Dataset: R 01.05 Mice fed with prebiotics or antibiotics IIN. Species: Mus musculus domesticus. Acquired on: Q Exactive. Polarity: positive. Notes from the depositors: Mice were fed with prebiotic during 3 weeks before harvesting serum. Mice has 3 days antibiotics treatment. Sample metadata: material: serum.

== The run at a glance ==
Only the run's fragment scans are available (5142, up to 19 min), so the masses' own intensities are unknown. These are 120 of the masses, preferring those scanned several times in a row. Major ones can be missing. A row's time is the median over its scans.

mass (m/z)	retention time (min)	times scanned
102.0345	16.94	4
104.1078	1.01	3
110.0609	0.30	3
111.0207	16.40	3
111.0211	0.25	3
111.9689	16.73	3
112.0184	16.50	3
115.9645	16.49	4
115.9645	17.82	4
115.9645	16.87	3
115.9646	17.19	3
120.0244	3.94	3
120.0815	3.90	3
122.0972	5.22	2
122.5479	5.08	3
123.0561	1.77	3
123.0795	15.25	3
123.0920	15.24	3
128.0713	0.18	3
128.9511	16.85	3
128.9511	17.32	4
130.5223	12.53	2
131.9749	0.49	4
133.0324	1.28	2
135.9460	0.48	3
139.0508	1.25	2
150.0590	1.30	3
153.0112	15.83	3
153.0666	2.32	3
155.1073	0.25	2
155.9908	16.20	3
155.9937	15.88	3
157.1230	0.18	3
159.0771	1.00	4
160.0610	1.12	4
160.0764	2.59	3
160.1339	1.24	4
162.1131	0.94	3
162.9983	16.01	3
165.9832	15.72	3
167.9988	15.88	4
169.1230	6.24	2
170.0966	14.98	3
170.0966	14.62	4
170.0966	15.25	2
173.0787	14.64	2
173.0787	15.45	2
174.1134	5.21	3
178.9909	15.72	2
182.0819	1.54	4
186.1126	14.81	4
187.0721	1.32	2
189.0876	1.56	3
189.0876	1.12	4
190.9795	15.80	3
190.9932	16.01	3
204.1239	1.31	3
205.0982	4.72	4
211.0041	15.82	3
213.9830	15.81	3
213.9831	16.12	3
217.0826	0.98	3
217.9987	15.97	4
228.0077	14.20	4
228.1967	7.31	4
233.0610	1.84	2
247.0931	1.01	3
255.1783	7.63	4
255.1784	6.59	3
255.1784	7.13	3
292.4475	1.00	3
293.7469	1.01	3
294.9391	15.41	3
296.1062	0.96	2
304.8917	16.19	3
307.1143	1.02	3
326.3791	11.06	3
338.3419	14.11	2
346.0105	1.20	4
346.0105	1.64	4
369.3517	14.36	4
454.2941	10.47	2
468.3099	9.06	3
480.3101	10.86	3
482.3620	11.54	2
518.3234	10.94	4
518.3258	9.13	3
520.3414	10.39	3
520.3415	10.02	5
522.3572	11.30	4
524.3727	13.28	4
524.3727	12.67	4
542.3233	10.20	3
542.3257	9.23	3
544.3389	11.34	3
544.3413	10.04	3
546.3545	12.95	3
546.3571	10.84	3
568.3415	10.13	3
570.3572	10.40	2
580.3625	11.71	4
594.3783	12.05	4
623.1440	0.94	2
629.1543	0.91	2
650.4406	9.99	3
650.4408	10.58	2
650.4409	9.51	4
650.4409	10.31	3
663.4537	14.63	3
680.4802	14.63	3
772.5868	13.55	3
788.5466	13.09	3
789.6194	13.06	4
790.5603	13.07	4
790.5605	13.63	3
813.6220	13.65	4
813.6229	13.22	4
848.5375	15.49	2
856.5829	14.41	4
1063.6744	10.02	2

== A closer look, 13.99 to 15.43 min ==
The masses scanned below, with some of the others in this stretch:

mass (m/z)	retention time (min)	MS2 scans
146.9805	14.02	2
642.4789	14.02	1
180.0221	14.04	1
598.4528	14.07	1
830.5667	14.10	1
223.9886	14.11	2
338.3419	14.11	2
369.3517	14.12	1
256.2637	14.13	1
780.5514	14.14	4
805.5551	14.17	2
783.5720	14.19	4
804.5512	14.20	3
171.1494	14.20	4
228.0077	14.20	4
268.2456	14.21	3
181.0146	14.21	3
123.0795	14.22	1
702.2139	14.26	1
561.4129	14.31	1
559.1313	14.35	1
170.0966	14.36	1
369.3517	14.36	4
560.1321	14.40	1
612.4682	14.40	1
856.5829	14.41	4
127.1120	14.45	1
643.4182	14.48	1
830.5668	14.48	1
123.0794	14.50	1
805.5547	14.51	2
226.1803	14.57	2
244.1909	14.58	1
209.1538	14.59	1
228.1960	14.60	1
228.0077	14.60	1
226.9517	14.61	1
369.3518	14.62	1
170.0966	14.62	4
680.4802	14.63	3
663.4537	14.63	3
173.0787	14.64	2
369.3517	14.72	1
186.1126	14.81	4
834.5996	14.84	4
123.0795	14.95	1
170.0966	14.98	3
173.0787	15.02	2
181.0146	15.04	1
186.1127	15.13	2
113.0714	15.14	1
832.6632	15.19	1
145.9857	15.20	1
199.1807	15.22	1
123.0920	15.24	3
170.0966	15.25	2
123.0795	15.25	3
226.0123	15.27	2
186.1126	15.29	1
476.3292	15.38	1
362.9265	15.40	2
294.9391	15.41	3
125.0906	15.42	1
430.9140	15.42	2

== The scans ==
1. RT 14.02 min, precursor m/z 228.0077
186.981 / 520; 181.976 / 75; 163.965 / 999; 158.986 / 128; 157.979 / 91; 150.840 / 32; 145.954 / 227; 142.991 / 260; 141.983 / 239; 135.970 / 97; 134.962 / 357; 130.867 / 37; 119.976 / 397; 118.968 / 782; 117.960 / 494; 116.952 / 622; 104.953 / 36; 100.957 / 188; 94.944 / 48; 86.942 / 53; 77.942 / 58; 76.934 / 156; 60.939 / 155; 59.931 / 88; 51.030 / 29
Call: Likely inorganic or metal-containing ion.

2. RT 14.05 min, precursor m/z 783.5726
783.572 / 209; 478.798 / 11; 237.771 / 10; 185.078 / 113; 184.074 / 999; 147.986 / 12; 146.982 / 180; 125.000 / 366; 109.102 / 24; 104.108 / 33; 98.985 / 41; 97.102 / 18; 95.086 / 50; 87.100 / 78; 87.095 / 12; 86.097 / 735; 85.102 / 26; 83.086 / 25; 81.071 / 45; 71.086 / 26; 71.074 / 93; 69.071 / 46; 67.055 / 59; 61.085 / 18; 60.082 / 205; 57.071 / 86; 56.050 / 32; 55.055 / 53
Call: Tentative composition C42H82NNaO8P+. The selected precursor is its M+1 isotope peak.

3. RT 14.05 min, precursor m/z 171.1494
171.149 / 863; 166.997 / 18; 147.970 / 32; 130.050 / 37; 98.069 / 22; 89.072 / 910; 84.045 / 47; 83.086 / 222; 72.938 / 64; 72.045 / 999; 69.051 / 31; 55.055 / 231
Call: Likely formula C9H18N2O ([M+H]+, ion C9H19N2O+).
Ranked candidates for C9H18N2O [M+H]+:
- 3-Cyclohexyl-1,1-dimethylurea, CN(C)C(=O)NC1CCCCC1, p=28%
- not listed, p=72%
Peak assignments:
- 171.149: precursor
- 89.072: C3H9N2O+
- 84.045: C4H6NO+
- 83.086: C6H11+
- 72.045: C3H6NO+
- 55.055: C4H7+

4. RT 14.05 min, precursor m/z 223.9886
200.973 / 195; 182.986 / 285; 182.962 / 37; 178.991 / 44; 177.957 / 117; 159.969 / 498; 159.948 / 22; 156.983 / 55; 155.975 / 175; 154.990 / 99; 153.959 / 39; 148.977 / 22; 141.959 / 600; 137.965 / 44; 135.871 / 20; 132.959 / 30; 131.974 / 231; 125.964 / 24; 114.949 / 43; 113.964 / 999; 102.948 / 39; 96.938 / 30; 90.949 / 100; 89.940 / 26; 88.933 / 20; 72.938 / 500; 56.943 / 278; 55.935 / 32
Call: Likely inorganic or metal-containing ion.

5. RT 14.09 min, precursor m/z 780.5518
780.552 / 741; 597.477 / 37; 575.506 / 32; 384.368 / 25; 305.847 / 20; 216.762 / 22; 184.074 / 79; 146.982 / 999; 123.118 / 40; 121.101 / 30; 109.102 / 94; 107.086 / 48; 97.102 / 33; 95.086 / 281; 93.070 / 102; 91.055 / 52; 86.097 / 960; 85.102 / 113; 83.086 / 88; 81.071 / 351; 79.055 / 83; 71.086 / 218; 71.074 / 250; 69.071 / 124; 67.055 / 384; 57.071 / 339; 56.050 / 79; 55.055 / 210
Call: Low-mass fragments fit 109.102 C8H13+, 95.086 C7H11+, 93.070 C7H9+, 91.055 C7H7+, 86.097 C5H12N+, 85.102 C6H13+, 83.086 C6H11+, 81.071 C6H9+, 79.055 C6H7+, 71.086 C5H11+, 69.071 C5H9+, 67.055 C5H7+, 57.071 C4H9+, 56.050 C3H6N+, 55.055 C4H7+.

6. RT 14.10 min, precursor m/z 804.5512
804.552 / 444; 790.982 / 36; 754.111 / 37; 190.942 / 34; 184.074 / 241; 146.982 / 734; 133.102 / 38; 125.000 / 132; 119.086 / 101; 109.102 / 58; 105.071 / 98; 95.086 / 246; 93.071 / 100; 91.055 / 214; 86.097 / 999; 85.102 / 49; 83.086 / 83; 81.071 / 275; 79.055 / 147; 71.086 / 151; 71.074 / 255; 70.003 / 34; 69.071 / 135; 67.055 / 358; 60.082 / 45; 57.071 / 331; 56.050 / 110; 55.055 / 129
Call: Likely formula C44H80NO8P ([M+Na]+, ion C44H80NNaO8P+). Likely class: Glycerophospholipids.
Peak assignments:
- 804.552: precursor
- 146.982: C2H5NaO4P+
- 119.086: C9H11+
- 109.102: C8H13+
- 105.071: C8H9+
- 95.086: C7H11+
- 93.071: C7H9+
- 91.055: C7H7+
- 86.097: C5H12N+
- 85.102: C6H13+
- 83.086: C6H11+
- 81.071: C6H9+
- 79.055: C6H7+
- 71.086: C5H11+
- 69.071: C5H9+
- 67.055: C5H7+
- 60.082: C3H10N+
- 57.071: C4H9+
- 56.050: C3H6N+
- 55.055: C4H7+

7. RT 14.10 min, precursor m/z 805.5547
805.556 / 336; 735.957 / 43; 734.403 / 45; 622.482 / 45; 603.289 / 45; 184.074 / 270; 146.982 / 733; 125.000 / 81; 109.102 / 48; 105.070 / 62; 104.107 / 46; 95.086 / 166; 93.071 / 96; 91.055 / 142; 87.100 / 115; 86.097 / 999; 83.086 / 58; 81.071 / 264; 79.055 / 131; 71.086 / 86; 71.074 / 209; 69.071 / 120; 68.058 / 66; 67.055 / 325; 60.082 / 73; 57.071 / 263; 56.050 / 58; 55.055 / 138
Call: Low-mass fragments fit 105.070 C8H9+, 95.086 C7H11+, 93.071 C7H9+, 91.055 C7H7+, 86.097 C5H12N+, 83.086 C6H11+, 81.071 C6H9+, 79.055 C6H7+, 71.086 C5H11+, 69.071 C5H9+, 67.055 C5H7+, 60.082 C3H10N+, 57.071 C4H9+, 56.050 C3H6N+, 55.055 C4H7+.

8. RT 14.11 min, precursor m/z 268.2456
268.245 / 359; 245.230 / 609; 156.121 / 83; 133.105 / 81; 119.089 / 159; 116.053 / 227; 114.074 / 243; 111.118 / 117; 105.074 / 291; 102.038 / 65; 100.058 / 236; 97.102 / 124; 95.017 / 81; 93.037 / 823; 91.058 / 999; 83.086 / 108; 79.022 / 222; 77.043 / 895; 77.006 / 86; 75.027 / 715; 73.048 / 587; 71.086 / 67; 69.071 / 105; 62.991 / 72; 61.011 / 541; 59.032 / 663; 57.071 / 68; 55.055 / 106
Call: Low-mass fragments fit 57.071 C4H9+, 55.055 C4H7+.

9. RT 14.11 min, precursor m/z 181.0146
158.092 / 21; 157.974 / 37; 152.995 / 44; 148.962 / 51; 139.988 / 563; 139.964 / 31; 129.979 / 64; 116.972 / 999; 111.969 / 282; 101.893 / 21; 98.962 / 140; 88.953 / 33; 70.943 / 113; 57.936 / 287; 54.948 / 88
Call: Likely inorganic or metal-containing ion.

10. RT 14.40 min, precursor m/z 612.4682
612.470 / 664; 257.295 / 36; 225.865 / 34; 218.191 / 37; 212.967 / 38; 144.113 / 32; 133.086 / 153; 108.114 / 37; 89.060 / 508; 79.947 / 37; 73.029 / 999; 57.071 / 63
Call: Likely formula C31H62O10 ([M+NH4]+, ion C31H66NO10+).
Peak assignments:
- 612.470: precursor
- 133.086: C6H13O3+
- 89.060: C4H9O2+
- 73.029: C3H5O2+
- 57.071: C4H9+

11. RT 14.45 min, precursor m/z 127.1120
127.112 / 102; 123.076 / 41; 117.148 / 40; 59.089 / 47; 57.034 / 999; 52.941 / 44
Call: Likely formula C8H14O ([M+H]+, ion C8H15O+).
Peak assignments:
- 127.112: precursor
- 57.034: C3H5O+

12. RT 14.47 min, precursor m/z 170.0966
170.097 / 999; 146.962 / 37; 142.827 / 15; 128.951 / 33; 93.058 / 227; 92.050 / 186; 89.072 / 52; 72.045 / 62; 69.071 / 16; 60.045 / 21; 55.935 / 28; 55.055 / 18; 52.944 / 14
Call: Ion formula C12H12N+; adduct and structure open. Likely class: Benzene and substituted derivatives.
Peak assignments:
- 170.097: precursor
- 93.058: C6H7N+•
- 92.050: C6H6N+
- 55.055: C4H7+

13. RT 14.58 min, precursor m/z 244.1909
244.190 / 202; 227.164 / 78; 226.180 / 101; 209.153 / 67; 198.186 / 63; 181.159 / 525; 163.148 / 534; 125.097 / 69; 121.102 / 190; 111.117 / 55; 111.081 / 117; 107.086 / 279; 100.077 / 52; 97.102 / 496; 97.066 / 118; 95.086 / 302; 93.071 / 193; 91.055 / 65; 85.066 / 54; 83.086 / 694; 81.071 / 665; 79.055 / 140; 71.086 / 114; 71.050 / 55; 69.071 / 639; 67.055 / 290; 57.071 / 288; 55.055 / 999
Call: Ion formula C13H26NO3+; adduct and structure open. Likely class: Fatty Acyls.
Peak assignments:
- 244.190: precursor
- 198.186: C12H24NO+
- 125.097: C8H13O+
- 121.102: C9H13+
- 111.117: C8H15+
- 111.081: C7H11O+
- 107.086: C8H11+
- 100.077: C5H10NO+
- 97.102: C7H13+
- 97.066: C6H9O+
- 95.086: C7H11+
- 93.071: C7H9+
- 91.055: C7H7+
- 85.066: C5H9O+
- 83.086: C6H11+
- 81.071: C6H9+
- 79.055: C6H7+
- 71.086: C5H11+
- 71.050: C4H7O+
- 69.071: C5H9+
- 67.055: C5H7+
- 57.071: C4H9+
- 55.055: C4H7+

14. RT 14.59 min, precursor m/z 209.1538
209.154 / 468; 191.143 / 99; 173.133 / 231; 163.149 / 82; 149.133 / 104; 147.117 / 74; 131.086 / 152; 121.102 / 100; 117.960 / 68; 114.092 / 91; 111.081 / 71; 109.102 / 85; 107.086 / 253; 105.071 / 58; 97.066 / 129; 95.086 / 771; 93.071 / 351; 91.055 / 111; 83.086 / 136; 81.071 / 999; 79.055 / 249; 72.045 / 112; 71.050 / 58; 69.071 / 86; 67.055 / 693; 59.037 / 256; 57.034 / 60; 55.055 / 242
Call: Ion formula C13H21O2+; adduct and structure open.
Peak assignments:
- 209.154: precursor
- 173.133: C13H17+
- 163.149: C12H19+
- 149.133: C11H17+
- 131.086: C10H11+
- 121.102: C9H13+
- 111.081: C7H11O+
- 109.102: C8H13+
- 107.086: C8H11+
- 105.071: C8H9+
- 97.066: C6H9O+
- 95.086: C7H11+
- 93.071: C7H9+
- 91.055: C7H7+
- 83.086: C6H11+
- 81.071: C6H9+
- 79.055: C6H7+
- 71.050: C4H7O+
- 69.071: C5H9+
- 67.055: C5H7+
- 57.034: C3H5O+
- 55.055: C4H7+

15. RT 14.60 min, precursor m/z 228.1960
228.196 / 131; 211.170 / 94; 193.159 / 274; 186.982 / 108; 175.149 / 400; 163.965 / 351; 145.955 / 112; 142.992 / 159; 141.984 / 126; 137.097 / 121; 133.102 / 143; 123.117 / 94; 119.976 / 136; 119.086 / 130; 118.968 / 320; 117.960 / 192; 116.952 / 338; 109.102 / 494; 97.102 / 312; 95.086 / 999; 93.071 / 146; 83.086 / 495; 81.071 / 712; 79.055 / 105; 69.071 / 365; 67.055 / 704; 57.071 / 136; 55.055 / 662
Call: Ion formula C13H26NO2+; adduct and structure open.
Peak assignments:
- 228.196: precursor
- 211.170: C13H23O2+
- 193.159: C13H21O+
- 175.149: C13H19+
- 133.102: C10H13+
- 123.117: C9H15+
- 119.086: C9H11+
- 109.102: C8H13+
- 97.102: C7H13+
- 95.086: C7H11+
- 93.071: C7H9+
- 83.086: C6H11+
- 81.071: C6H9+
- 79.055: C6H7+
- 69.071: C5H9+
- 67.055: C5H7+
- 57.071: C4H9+
- 55.055: C4H7+

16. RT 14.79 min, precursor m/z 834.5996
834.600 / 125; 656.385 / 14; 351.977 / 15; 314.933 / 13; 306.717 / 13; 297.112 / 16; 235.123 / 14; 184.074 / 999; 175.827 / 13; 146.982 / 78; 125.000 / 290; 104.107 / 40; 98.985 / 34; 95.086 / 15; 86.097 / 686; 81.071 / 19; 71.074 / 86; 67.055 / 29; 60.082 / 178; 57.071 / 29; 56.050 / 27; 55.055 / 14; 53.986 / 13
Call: [M+H]+ of PC 40:6, C48H84NO8P.
Peak assignments:
- 834.600: precursor
- 125.000: C2H6O4P+
- 86.097: C5H12N+
- 60.082: C3H10N+

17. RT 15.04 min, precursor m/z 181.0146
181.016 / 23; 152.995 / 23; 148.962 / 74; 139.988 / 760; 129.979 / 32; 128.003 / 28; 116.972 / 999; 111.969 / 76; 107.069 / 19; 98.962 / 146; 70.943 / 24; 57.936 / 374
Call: Likely inorganic or metal-containing ion.

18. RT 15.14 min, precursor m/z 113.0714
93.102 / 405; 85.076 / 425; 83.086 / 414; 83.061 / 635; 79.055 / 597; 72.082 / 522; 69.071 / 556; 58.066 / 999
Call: Ion formula C5H9N2O+; adduct and structure open. This scan alone may not settle the call.

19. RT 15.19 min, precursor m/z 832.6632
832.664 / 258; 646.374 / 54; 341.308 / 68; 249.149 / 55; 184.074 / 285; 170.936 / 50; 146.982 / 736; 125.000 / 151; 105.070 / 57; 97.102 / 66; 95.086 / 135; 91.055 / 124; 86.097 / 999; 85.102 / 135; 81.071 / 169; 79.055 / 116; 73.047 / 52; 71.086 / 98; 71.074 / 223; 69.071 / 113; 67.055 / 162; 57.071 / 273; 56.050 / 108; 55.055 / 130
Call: Low-mass fragments fit 105.070 C8H9+, 97.102 C7H13+, 95.086 C7H11+, 91.055 C7H7+, 86.097 C5H12N+, 85.102 C6H13+, 81.071 C6H9+, 79.055 C6H7+, 71.086 C5H11+, 69.071 C5H9+, 67.055 C5H7+, 57.071 C4H9+, 56.050 C3H6N+, 55.055 C4H7+.

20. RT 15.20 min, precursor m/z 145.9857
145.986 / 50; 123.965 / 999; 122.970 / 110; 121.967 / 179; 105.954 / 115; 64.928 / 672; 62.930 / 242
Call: Likely inorganic or metal-containing ion.

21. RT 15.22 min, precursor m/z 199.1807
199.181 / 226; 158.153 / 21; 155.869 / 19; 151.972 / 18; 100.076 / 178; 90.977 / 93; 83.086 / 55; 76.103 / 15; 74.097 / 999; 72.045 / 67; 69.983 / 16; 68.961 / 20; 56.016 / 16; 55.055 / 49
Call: Likely formula C11H22N2O ([M+H]+, ion C11H23N2O+).
Ranked candidates for C11H22N2O [M+H]+:
- 3-cyclohexyl-1,1-diethylurea, CCN(CC)C(=O)NC1CCCCC1, p=20%
- not listed, p=80%
Peak assignments:
- 199.181: precursor
- 100.076: C5H10NO+
- 83.086: C6H11+
- 74.097: C4H12N+
- 72.045: C3H6NO+
- 55.055: C4H7+

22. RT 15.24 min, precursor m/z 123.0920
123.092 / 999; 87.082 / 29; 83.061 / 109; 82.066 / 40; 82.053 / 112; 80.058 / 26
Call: Ranked ion formulas (unconfirmed): C7H11N2+ 0.74. If right, neutral C7H10N2, [M+H]+. Under C7H11N2+: peaks explained: 83.061 C4H7N2+, 82.066 C5H8N+.

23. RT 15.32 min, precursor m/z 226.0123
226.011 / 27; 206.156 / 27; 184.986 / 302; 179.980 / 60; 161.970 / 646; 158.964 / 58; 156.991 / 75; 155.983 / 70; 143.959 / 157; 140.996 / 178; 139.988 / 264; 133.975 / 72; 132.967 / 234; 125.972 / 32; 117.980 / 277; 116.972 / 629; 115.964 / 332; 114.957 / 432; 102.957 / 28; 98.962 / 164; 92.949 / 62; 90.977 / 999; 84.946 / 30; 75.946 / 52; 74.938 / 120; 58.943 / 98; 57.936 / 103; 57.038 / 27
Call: Likely inorganic or metal-containing ion.

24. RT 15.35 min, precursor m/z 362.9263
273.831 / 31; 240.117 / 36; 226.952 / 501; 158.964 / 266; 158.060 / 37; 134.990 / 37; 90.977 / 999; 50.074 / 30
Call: Likely salt cluster ion.

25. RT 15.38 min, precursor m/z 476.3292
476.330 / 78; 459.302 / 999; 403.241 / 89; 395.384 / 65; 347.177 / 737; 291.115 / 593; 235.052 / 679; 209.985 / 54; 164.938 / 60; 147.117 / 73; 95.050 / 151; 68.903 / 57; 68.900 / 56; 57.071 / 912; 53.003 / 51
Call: Tentative composition C28H47NO3P+.

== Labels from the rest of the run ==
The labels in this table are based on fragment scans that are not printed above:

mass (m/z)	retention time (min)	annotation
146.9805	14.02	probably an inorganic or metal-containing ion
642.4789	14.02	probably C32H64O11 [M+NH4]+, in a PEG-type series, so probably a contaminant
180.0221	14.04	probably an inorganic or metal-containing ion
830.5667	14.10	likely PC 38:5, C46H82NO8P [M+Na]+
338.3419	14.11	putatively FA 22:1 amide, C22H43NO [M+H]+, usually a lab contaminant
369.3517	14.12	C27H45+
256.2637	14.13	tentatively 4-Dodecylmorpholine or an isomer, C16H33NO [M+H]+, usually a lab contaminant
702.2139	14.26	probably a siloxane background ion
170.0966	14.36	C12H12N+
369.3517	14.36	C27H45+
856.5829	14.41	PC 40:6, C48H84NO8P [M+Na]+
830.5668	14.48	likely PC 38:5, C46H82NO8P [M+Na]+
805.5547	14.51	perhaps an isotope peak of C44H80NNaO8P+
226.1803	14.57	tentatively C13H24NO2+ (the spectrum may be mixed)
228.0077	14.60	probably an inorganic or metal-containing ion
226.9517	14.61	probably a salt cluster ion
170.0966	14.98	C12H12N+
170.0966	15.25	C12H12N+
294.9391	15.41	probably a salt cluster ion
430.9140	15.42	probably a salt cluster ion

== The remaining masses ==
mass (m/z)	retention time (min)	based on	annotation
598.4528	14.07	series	likely an ethoxylated polymer, one of a series with steps of C2H4O
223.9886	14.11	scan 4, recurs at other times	probably an inorganic or metal-containing ion (perhaps background, or a peak's tail)
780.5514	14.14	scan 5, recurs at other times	unknown (perhaps background, or a peak's tail)
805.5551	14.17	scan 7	unknown
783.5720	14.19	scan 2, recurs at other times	perhaps an isotope peak of C42H82NNaO8P+ (perhaps background, or a peak's tail)
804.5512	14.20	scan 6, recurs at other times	probably C44H80NO8P [M+Na]+ (perhaps background, or a peak's tail)
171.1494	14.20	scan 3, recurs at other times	probably C9H18N2O [M+H]+ (perhaps background, or a peak's tail)
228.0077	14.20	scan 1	probably an inorganic or metal-containing ion
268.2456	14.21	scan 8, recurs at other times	unknown (perhaps background, or a peak's tail)
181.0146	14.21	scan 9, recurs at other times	probably an inorganic or metal-containing ion (perhaps background, or a peak's tail)
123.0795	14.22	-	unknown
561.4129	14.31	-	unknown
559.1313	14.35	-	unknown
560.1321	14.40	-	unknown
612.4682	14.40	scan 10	probably C31H62O10 [M+NH4]+
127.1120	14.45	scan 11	probably C8H14O [M+H]+
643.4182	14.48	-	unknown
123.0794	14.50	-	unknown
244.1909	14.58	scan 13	C13H26NO3+
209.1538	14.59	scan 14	C13H21O2+
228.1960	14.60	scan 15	C13H26NO2+
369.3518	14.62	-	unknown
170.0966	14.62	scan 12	C12H12N+
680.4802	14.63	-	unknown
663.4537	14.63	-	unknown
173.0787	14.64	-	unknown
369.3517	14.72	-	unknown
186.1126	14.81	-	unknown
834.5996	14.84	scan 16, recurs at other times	PC 40:6, C48H84NO8P [M+H]+ (perhaps background, or a peak's tail)
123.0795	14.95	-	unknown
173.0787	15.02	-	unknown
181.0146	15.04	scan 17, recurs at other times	probably an inorganic or metal-containing ion (perhaps background, or a peak's tail)
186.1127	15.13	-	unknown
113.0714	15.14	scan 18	probably C5H9N2O+
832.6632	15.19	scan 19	unknown
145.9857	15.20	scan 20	probably an inorganic or metal-containing ion
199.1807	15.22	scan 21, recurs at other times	probably C11H22N2O [M+H]+ (perhaps background, or a peak's tail)
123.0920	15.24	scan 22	unknown
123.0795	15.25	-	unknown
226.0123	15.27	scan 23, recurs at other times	probably an inorganic or metal-containing ion (perhaps background, or a peak's tail)
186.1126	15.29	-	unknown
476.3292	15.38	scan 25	tentatively C28H47NO3P+
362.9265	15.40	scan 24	probably a salt cluster ion
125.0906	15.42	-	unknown